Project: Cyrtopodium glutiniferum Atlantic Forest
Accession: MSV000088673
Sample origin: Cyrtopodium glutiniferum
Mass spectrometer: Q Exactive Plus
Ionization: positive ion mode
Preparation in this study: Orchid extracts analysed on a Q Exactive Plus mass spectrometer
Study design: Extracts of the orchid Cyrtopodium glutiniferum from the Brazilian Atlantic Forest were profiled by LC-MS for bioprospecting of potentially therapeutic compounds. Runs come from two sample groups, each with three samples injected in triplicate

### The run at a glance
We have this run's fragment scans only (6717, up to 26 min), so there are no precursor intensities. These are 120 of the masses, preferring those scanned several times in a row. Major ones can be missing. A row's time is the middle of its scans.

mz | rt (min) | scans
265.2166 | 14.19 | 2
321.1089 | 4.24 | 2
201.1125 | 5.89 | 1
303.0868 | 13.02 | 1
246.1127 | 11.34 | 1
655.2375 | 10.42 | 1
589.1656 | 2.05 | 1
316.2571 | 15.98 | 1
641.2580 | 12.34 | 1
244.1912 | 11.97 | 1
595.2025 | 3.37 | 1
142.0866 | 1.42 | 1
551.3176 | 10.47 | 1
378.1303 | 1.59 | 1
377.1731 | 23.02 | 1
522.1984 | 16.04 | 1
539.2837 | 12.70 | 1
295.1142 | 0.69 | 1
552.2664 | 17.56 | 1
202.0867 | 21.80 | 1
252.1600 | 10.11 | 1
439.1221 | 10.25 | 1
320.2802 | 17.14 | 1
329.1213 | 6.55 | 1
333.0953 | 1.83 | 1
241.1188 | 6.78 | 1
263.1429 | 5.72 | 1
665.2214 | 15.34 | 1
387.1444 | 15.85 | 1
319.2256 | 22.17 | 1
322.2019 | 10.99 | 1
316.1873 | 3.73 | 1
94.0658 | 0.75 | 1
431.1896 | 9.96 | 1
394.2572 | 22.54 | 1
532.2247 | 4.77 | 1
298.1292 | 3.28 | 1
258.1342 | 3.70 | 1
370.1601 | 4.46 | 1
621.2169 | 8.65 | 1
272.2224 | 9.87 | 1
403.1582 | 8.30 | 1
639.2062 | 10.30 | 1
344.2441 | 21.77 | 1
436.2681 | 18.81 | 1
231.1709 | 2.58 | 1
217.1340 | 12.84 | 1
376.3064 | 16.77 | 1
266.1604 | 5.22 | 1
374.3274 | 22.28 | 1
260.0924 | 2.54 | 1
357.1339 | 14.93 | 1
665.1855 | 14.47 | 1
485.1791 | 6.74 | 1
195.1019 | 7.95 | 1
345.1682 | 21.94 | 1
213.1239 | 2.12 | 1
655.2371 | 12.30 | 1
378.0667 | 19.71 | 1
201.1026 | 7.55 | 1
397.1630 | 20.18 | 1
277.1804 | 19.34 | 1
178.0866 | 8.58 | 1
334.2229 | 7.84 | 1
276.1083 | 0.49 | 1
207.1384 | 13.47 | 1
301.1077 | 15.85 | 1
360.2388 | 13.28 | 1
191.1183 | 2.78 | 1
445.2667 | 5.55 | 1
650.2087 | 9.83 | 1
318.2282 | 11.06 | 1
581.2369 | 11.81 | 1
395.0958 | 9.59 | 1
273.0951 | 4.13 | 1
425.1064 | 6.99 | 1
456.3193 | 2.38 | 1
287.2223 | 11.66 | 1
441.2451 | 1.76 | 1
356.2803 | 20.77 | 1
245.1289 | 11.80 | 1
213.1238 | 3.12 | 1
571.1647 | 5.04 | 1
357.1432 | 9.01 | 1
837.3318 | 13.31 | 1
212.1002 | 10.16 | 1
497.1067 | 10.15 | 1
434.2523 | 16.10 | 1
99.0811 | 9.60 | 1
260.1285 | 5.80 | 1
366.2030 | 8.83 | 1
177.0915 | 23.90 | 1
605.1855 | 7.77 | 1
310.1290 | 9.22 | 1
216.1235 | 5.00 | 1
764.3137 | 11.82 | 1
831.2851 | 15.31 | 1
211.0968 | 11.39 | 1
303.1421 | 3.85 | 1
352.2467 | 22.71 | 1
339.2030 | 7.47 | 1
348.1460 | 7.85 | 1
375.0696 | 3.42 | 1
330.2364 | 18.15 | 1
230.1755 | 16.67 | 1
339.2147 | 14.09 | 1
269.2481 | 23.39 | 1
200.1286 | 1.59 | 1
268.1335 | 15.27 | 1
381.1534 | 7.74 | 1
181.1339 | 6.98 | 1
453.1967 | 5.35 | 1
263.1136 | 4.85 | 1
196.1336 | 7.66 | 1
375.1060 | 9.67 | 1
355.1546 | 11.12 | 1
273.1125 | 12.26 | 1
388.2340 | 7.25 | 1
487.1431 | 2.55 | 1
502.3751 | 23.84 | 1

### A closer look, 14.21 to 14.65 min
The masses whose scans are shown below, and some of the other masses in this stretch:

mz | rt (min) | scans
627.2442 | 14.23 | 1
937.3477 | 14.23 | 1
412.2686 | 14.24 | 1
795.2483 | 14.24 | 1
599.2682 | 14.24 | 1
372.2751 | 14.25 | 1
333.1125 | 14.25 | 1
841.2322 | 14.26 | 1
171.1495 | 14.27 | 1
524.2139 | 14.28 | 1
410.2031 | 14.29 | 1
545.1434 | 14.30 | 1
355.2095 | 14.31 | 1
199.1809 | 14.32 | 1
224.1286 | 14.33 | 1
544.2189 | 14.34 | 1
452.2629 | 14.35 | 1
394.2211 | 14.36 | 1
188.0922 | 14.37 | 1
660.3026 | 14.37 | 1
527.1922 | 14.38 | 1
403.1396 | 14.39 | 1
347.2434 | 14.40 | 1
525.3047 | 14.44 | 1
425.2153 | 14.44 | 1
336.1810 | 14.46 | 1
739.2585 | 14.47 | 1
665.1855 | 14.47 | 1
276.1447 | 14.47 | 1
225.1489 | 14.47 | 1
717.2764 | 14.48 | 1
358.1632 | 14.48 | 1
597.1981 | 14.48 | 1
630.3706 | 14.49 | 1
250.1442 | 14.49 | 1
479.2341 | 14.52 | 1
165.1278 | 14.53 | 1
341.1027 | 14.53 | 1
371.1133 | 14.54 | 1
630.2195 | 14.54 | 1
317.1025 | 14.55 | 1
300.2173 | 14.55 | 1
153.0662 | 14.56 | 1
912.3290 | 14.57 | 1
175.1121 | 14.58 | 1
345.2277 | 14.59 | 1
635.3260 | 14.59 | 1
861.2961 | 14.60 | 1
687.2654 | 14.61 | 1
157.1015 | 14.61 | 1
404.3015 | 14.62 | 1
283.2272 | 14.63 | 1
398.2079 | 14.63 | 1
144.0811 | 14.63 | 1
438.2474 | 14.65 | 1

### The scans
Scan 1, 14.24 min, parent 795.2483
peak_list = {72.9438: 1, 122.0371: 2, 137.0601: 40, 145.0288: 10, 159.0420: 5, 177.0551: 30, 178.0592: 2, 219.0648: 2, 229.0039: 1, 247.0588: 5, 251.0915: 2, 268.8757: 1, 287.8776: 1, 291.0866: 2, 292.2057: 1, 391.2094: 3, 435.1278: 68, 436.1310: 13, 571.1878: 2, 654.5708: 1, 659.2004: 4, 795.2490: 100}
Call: C38H44NaO17+; most likely C38H44O17 as [M+Na]+. No structure assigned.
Assigned peaks:
- 137.0601 C8H9O2+
- 145.0288 C9H5O2+
- 159.0420 C8H8NaO2+
- 177.0551 C10H9O3+
- 247.0588 C11H12NaO5+
- 435.1278 C19H24NaO10+
- 795.2490 precursor

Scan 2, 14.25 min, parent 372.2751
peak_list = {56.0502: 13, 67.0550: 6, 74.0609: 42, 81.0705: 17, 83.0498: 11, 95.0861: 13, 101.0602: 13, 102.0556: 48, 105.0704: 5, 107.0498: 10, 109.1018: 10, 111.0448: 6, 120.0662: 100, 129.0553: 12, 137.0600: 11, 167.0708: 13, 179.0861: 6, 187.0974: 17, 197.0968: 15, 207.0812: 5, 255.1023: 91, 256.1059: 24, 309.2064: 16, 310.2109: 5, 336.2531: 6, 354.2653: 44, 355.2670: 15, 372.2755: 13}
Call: C20H38NO5+; most likely C20H37NO5 as [M+H]+. No structure assigned.
Assigned peaks:
- 56.0502 C3H6N+
- 67.0550 C5H7+
- 74.0609 C3H8NO+
- 81.0705 C6H9+
- 83.0498 C5H7O+
- 95.0861 C7H11+
- 101.0602 C5H9O2+
- 102.0556 C4H8NO2+
- 105.0704 C8H9+
- 107.0498 C7H7O+
- 109.1018 C8H13+
- 111.0448 C6H7O2+
- 120.0662 C4H10NO3+
- 129.0553 C6H9O3+
- 137.0600 C8H9O2+
- 167.0708 C9H11O3+
- 179.0861 C14H11+
- 187.0974 C9H15O4+
- 197.0968 C14H13O+
- 354.2653 C20H36NO4+ (H2O lost)
- 372.2755 precursor

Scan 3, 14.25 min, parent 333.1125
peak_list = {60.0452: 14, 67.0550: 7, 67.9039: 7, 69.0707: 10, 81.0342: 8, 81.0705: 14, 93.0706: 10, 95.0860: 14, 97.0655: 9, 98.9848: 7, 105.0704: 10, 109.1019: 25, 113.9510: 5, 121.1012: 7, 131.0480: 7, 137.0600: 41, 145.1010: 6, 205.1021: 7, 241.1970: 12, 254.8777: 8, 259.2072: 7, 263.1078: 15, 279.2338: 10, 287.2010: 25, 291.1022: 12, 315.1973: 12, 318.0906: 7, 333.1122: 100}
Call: Losses from the precursor: C2H2O to 291.1022. Small ions: 109.1019 C8H13+, 105.0704 C8H9+, 97.0655 C6H9O+, 95.0860 C7H11+, 93.0706 C7H9+, 81.0705 C6H9+, 81.0342 C5H5O+, 69.0707 C5H9+, 67.0550 C5H7+. No confident formula. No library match.

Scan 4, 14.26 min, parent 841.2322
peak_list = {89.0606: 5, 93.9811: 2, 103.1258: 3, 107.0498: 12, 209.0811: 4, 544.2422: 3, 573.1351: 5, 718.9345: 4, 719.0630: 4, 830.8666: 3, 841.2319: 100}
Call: Small ions: 107.0498 C7H7O+, 89.0606 C4H9O2+. Often a marker: 89.0606 (polyethylene glycol unit); isomers are possible. No confident formula. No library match.

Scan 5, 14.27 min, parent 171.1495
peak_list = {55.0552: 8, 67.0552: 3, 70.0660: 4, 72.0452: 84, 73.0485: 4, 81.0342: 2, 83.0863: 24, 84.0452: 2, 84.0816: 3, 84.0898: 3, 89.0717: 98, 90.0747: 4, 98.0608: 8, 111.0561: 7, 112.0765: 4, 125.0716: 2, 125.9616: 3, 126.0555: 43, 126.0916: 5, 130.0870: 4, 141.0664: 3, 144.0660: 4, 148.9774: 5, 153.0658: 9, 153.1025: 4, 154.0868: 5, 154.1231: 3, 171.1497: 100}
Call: C9H19N2O+; most likely C9H18N2O as [M+H]+. No structure assigned.
Assigned peaks:
- 55.0552 C4H7+
- 72.0452 C3H6NO+ (C6H13N lost)
- 83.0863 C6H11+ (C3H8N2O lost)
- 89.0717 C3H9N2O+ (C6H10 lost)
- 98.0608 C5H8NO+ (C4H11N lost)
- 112.0765 C6H10NO+ (C3H9N lost)
- 126.0916 C7H12NO+ (C2H7N lost)
- 171.1497 precursor
Structure candidates for C9H18N2O [M+H]+, most likely first:
- 3-Cyclohexyl-1,1-dimethylurea, CN(C)C(=O)NC1CCCCC1, p=0.20
- something else, p=0.80

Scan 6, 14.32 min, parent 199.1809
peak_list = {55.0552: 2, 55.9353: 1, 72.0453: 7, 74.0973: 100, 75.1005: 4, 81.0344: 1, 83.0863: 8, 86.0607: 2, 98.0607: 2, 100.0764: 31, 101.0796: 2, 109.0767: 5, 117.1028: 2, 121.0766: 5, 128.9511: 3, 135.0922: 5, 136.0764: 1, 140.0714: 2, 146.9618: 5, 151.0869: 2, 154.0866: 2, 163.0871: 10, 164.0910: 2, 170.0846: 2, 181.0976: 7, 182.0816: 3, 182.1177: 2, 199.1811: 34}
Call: C11H23N2O+; most likely C11H22N2O as [M+H]+. No structure assigned. Likely class: Organic carbonic acids and derivatives.
Assigned peaks:
- 72.0453 C3H6NO+
- 74.0973 C4H12N+
- 83.0863 C6H11+
- 100.0764 C5H10NO+ (C6H13N lost)
- 109.0767 C6H9N2+
- 199.1811 precursor
Structure candidates for C11H22N2O [M+H]+, most likely first:
- 3-cyclohexyl-1,1-diethylurea, CCN(CC)C(=O)NC1CCCCC1, p=0.17
- 3-(cyclopentylmethyl)-1,1-diethylurea, CCN(CC)C(=O)NCC1CCCC1, p=0.05
- something else, p=0.78

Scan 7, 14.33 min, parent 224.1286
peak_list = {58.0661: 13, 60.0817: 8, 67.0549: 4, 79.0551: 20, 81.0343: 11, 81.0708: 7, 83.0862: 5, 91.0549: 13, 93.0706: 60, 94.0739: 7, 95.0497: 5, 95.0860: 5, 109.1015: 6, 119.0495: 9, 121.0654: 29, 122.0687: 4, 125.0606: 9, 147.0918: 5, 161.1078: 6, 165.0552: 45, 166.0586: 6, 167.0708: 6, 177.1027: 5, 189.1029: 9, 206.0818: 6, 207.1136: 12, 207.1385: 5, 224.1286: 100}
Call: Composition C12H18NO3+; not identified further.
Assigned peaks:
- 58.0661 C3H8N+
- 60.0817 C3H10N+
- 67.0549 C5H7+
- 79.0551 C6H7+
- 81.0343 C5H5O+
- 81.0708 C6H9+
- 83.0862 C6H11+
- 91.0549 C7H7+
- 93.0706 C7H9+
- 95.0497 C6H7O+
- 95.0860 C7H11+
- 109.1015 C8H13+
- 119.0495 C8H7O+
- 121.0654 C8H9O+
- 125.0606 C7H9O2+ (C5H9NO lost)
- 165.0552 C9H9O3+ (C3H9N lost)
- 167.0708 C9H11O3+ (C3H7N lost)
- 224.1286 precursor
Structure candidates for C12H18NO3 [M]+, most likely first:
- tyrosine betaine, C[N+](C)(C)C(Cc1ccc(O)cc1)C(=O)O, p=0.10
- C[N+](C)(C)CC(OC(=O)O)c1ccccc1 (in silico), p=0.05
- something else, p=0.85

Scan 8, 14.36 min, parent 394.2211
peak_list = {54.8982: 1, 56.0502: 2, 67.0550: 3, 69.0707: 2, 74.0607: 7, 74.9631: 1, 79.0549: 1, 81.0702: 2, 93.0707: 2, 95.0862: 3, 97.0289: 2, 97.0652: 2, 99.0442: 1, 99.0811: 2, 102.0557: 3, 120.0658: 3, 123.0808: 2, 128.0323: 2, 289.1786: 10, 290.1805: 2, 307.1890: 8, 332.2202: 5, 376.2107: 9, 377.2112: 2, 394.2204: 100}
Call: C19H33NNaO6+; most likely C19H33NO6 as [M+Na]+. No structure assigned.
Assigned peaks:
- 56.0502 C3H6N+
- 67.0550 C5H7+
- 69.0707 C5H9+
- 74.0607 C3H8NO+
- 79.0549 C6H7+
- 81.0702 C6H9+
- 93.0707 C7H9+
- 95.0862 C7H11+
- 97.0289 C5H5O2+
- 97.0652 C6H9O+
- 99.0442 C5H7O2+
- 99.0811 C6H11O+
- 102.0557 C4H8NO2+
- 120.0658 C4H10NO3+
- 123.0808 C8H11O+
- 128.0323 C3H7NNaO3+
- 289.1786 C16H26NaO3+
- 307.1890 C16H28NaO4+ (C3H5NO2 lost)
- 376.2107 C19H31NNaO5+ (H2O lost)
- 394.2204 precursor

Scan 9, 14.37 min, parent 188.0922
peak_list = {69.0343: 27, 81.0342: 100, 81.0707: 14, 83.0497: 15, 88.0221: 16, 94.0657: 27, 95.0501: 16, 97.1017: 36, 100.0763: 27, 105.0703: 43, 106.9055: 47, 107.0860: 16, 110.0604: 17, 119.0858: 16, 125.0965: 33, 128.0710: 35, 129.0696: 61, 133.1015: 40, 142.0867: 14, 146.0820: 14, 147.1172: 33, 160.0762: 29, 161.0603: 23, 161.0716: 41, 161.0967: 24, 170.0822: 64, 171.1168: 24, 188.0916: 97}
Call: Composition C8H14NO4+; not identified further.

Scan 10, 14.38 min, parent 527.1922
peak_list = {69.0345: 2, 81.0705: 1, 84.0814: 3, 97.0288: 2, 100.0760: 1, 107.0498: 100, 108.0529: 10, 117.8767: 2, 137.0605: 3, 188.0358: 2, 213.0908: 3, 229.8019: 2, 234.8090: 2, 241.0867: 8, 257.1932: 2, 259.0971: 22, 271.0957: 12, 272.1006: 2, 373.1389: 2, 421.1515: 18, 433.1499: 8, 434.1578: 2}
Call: C28H31O10+; most likely C28H30O10 as [M+H]+. No structure assigned.
Assigned peaks:
- 107.0498 C7H7O+
- 241.0867 C15H13O3+
- 259.0971 C15H15O4+
- 421.1515 C21H25O9+

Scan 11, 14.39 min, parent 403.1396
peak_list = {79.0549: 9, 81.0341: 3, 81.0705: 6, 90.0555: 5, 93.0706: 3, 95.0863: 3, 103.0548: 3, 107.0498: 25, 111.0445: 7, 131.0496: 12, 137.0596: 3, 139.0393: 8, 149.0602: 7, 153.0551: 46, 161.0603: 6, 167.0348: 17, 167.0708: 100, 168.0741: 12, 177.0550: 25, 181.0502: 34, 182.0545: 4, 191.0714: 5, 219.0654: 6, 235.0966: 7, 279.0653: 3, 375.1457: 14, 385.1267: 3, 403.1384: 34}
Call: Composition C21H23O8+; not identified further.
Assigned peaks:
- 79.0549 C6H7+
- 81.0705 C6H9+
- 107.0498 C7H7O+
- 111.0445 C6H7O2+
- 131.0496 C9H7O+
- 139.0393 C7H7O3+
- 149.0602 C9H9O2+
- 153.0551 C8H9O3+
- 161.0603 C10H9O2+
- 167.0348 C8H7O4+
- 167.0708 C9H11O3+
- 177.0550 C10H9O3+
- 181.0502 C9H9O4+
- 191.0714 C11H11O3+
- 375.1457 C20H23O7+ (CO lost)
- 403.1384 precursor

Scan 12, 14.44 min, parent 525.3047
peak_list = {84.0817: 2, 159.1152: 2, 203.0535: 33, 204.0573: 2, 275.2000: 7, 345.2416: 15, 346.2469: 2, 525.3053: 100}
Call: C26H46NaO9+; most likely C26H46O9 as [M+Na]+. No structure assigned. Likely class: Prenol lipids.
Assigned peaks:
- 203.0535 C6H12NaO6+
- 275.2000 C16H28NaO2+
- 345.2416 C20H34NaO3+
- 525.3053 precursor

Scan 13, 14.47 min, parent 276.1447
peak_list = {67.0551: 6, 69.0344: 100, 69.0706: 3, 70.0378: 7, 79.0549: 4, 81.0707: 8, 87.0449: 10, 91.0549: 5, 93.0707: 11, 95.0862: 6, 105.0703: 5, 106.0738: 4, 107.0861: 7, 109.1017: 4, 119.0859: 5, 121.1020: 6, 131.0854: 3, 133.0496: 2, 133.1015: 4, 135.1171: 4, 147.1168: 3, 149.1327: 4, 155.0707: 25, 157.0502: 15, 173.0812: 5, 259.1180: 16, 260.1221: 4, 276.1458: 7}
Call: Composition C12H22NO6+; not identified further.
Assigned peaks:
- 67.0551 C5H7+
- 69.0344 C4H5O+
- 79.0549 C6H7+
- 81.0707 C6H9+
- 87.0449 C4H7O2+
- 91.0549 C7H7+
- 93.0707 C7H9+
- 95.0862 C7H11+
- 105.0703 C8H9+
- 107.0861 C8H11+
- 119.0859 C9H11+
- 121.1020 C9H13+
- 133.1015 C10H13+
- 135.1171 C10H15+
- 155.0707 C8H11O3+
- 157.0502 C7H9O4+
- 173.0812 C8H13O4+
- 276.1458 precursor

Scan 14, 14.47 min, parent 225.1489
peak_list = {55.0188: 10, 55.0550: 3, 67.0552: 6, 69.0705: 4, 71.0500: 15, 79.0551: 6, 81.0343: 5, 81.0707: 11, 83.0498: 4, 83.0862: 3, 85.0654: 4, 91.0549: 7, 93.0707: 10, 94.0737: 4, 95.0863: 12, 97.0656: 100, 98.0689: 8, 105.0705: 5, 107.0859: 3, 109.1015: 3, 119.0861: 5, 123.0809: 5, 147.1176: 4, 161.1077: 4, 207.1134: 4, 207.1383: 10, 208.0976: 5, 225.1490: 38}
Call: Composition C13H21O3+; not identified further.
Assigned peaks:
- 55.0188 C3H3O+
- 67.0552 C5H7+
- 69.0705 C5H9+
- 71.0500 C4H7O+
- 79.0551 C6H7+
- 81.0343 C5H5O+
- 81.0707 C6H9+
- 83.0498 C5H7O+
- 91.0549 C7H7+
- 93.0707 C7H9+
- 95.0863 C7H11+
- 97.0656 C6H9O+
- 105.0705 C8H9+
- 119.0861 C9H11+
- 123.0809 C8H11O+
- 147.1176 C11H15+ (C2H6O3 lost)
- 207.1383 C13H19O2+ (H2O lost)
- 225.1490 precursor

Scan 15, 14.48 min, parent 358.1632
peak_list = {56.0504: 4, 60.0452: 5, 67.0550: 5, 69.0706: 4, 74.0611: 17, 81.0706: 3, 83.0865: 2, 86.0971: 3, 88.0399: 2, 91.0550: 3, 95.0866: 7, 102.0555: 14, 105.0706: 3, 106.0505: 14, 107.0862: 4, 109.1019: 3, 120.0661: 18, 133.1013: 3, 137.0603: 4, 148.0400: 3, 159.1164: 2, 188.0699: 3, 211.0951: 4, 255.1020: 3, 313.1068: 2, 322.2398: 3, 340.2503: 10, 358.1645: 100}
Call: C18H25NNaO5+; most likely C18H25NO5 as [M+Na]+. No structure assigned. Likely class: Carboxylic acids and derivatives.
Assigned peaks:
- 56.0504 C3H6N+
- 60.0452 C2H6NO+
- 67.0550 C5H7+
- 69.0706 C5H9+
- 74.0611 C3H8NO+
- 81.0706 C6H9+
- 83.0865 C6H11+
- 86.0971 C5H12N+
- 88.0399 C3H6NO2+
- 91.0550 C7H7+
- 95.0866 C7H11+
- 102.0555 C4H8NO2+
- 105.0706 C8H9+
- 106.0505 C3H8NO3+
- 107.0862 C8H11+
- 109.1019 C8H13+
- 120.0661 C4H10NO3+
- 133.1013 C10H13+
- 137.0603 C8H9O2+
- 148.0400 C8H6NO2+
- 188.0699 C9H11NNaO2+
- 211.0951 C9H16NaO4+
- 313.1068 C16H18NaO5+ (C2H7N lost)
- 358.1645 precursor
Structure candidates for C18H25NO5 [M+Na]+, most likely first:
- 9-[[(1S)-1-carboxy-2-phenylethyl]amino]-9-oxononanoic acid, O=C(O)CCCCCCCC(=O)NC(Cc1ccccc1)C(=O)O (in silico), p=0.10
- something else, p=0.90

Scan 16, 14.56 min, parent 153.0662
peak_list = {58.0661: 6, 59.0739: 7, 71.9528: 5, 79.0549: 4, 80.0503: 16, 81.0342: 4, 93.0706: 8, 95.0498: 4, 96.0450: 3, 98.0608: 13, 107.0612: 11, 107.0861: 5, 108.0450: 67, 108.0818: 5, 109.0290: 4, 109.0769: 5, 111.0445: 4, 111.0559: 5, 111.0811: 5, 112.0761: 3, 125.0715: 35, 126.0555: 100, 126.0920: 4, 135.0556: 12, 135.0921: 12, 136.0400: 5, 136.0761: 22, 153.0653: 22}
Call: Composition C7H9N2O2+; not identified further.
Assigned peaks:
- 80.0503 C5H6N+ (C2H3NO2 lost)
- 81.0342 C5H5O+ (C2H4N2O lost)
- 95.0498 C6H7O+ (CH2N2O lost)
- 98.0608 C5H8NO+ (C2HNO lost)
- 107.0612 C6H7N2+ (CH2O2 lost)
- 108.0450 C6H6NO+ (CH3NO lost)
- 109.0290 C6H5O2+ (CH4N2 lost)
- 109.0769 C6H9N2+ (CO2 lost)
- 111.0445 C6H7O2+ (CH2N2 lost)
- 111.0559 C5H7N2O+ (C2H2O lost)
- 125.0715 C6H9N2O+ (CO lost)
- 126.0555 C6H8NO2+ (HCN lost)
- 135.0556 C7H7N2O+ (H2O lost)
- 136.0400 C7H6NO2+ (NH3 lost)
- 153.0653 precursor

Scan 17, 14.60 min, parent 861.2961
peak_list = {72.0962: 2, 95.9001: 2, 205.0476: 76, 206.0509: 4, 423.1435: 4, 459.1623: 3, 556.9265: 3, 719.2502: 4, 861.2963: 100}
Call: Best ion formula, uncertain: C43H50NaO17+.
Assigned peaks:
- 205.0476 C9H10NaO4+
- 423.1435 C22H24NaO7+
- 861.2963 precursor
Structure candidates for C43H50O17 [M+Na]+, most likely first:
- COc1cc(C(O)C(CO)Oc2c(OC)cc(C(O)C(CO)Oc3c(OC)cc(C4Oc5c(OC)cc(C=CC=O)cc5C4CO)cc3OC)cc2OC)cc(OC)c1O (in silico), p=0.13
- something else, p=0.87

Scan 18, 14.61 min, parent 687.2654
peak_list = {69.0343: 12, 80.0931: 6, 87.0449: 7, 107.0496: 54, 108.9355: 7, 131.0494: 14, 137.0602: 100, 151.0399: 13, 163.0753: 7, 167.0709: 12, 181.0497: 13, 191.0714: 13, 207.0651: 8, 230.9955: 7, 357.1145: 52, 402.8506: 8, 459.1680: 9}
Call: Best ion formula, uncertain: C35H43O14+.
Assigned peaks:
- 69.0343 C4H5O+
- 87.0449 C4H7O2+
- 107.0496 C7H7O+
- 131.0494 C9H7O+
- 137.0602 C8H9O2+
- 151.0399 C8H7O3+
- 163.0753 C10H11O2+
- 167.0709 C9H11O3+
- 181.0497 C9H9O4+
- 191.0714 C11H11O3+
- 357.1145 C23H17O4+
- 459.1680 C24H27O9+

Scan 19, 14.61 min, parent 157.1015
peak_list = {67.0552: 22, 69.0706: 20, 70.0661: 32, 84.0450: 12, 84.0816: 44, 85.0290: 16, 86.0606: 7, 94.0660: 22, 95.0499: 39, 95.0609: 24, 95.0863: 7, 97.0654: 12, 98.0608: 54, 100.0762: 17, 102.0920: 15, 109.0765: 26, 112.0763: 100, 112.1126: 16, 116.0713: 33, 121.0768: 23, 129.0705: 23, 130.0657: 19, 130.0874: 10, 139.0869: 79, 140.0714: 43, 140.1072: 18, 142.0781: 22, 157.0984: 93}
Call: Losses from the precursor: C2H4 to 129.0705. Small ions: 129.0705 C10H9+, 95.0863 C7H11+, 69.0706 C5H9+. No confident formula. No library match.

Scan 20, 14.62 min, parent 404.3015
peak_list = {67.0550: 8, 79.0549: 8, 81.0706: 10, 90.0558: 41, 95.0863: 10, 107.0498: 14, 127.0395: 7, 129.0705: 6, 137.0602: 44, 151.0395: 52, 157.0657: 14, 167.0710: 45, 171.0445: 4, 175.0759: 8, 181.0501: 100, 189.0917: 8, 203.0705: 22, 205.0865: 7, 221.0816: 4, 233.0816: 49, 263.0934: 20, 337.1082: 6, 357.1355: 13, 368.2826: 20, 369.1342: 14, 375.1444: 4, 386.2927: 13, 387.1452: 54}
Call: C21H42NO6+; most likely C21H41NO6 as [M+H]+. No structure assigned.
Assigned peaks:
- 67.0550 C5H7+
- 79.0549 C6H7+
- 81.0706 C6H9+
- 90.0558 C3H8NO2+
- 95.0863 C7H11+
- 107.0498 C7H7O+
- 127.0395 C6H7O3+
- 129.0705 C10H9+
- 137.0602 C8H9O2+
- 151.0395 C8H7O3+
- 157.0657 C11H9O+
- 167.0710 C9H11O3+
- 175.0759 C11H11O2+
- 181.0501 C9H9O4+
- 189.0917 C12H13O2+
- 205.0865 C12H13O3+
- 368.2826 C21H38NO4+ (2 H2O lost)
- 386.2927 C21H40NO5+ (H2O lost)

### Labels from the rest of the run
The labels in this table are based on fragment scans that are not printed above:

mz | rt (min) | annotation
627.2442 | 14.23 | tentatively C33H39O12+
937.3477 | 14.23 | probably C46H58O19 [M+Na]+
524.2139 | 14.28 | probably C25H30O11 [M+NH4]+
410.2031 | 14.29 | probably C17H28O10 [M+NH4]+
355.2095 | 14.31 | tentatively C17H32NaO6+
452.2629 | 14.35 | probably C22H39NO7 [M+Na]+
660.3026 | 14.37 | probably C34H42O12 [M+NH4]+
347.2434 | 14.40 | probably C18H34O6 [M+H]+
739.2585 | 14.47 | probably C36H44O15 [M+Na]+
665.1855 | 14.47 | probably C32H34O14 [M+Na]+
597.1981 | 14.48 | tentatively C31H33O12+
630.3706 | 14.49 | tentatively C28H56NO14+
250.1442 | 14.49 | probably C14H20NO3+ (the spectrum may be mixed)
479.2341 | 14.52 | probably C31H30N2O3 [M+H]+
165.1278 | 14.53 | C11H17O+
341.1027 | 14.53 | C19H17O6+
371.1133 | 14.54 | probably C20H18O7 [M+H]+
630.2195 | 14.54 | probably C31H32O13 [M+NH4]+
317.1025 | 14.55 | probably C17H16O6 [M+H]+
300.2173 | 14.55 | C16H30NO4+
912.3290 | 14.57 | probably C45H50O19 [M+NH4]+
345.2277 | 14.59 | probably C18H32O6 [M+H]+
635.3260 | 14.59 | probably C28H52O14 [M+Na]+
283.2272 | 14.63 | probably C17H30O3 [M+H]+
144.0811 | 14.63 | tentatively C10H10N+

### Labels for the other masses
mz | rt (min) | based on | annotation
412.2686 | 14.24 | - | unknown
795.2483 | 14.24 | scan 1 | probably C38H44O17 [M+Na]+
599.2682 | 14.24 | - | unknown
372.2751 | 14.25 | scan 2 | probably C20H37NO5 [M+H]+
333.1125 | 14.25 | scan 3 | unknown
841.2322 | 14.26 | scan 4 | unknown
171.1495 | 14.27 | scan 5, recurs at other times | probably C9H18N2O [M+H]+ (perhaps background, or a peak's tail)
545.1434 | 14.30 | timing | probably [M+K]+ of the molecule that gives 524.2139 (C25H30O11)
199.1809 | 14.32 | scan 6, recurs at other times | probably C11H22N2O [M+H]+ (perhaps background, or a peak's tail)
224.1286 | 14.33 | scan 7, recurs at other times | C12H18NO3+ (perhaps background, or a peak's tail)
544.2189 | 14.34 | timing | probably [M+NH4]+ of the molecule that gives 527.1922 (C28H30O10)
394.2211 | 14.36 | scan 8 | probably C19H33NO6 [M+Na]+
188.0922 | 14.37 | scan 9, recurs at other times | probably C8H14NO4+ (perhaps background, or a peak's tail)
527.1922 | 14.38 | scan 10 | probably C28H30O10 [M+H]+
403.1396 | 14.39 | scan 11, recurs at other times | C21H23O8+ (perhaps background, or a peak's tail)
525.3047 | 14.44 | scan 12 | probably C26H46O9 [M+Na]+
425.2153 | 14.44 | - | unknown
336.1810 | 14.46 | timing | probably [M+H]+ of the molecule that gives 358.1632 (C18H25NO5)
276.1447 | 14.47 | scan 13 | C12H22NO6+
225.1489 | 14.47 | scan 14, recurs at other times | C13H21O3+ (perhaps background, or a peak's tail)
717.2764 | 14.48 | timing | probably [M+H]+ of the molecule that gives 739.2585 (C36H44O15)
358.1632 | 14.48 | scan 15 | probably C18H25NO5 [M+Na]+
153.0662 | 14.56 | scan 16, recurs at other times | C7H9N2O2+ (perhaps background, or a peak's tail)
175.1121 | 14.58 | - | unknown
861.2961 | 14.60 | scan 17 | tentatively C43H50NaO17+
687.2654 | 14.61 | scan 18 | tentatively C35H43O14+
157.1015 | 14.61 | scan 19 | unknown
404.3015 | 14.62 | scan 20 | probably C21H41NO6 [M+H]+
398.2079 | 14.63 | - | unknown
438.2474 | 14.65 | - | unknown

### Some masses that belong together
- At 14.28 min, 2 masses probably come from one molecule, C25H30O11: 524.2139 [M+NH4]+ and 545.1434 [M+K]+.
- At 14.38 min, 2 masses probably come from one molecule, C28H30O10: 527.1922 [M+H]+ and 544.2189 [M+NH4]+.
- At 14.47 min, 2 masses probably come from one molecule, C36H44O15: 739.2585 [M+Na]+ and 717.2764 [M+H]+.
- At 14.48 min, 2 masses probably come from one molecule, C18H25NO5: 358.1632 [M+Na]+ and 336.1810 [M+H]+.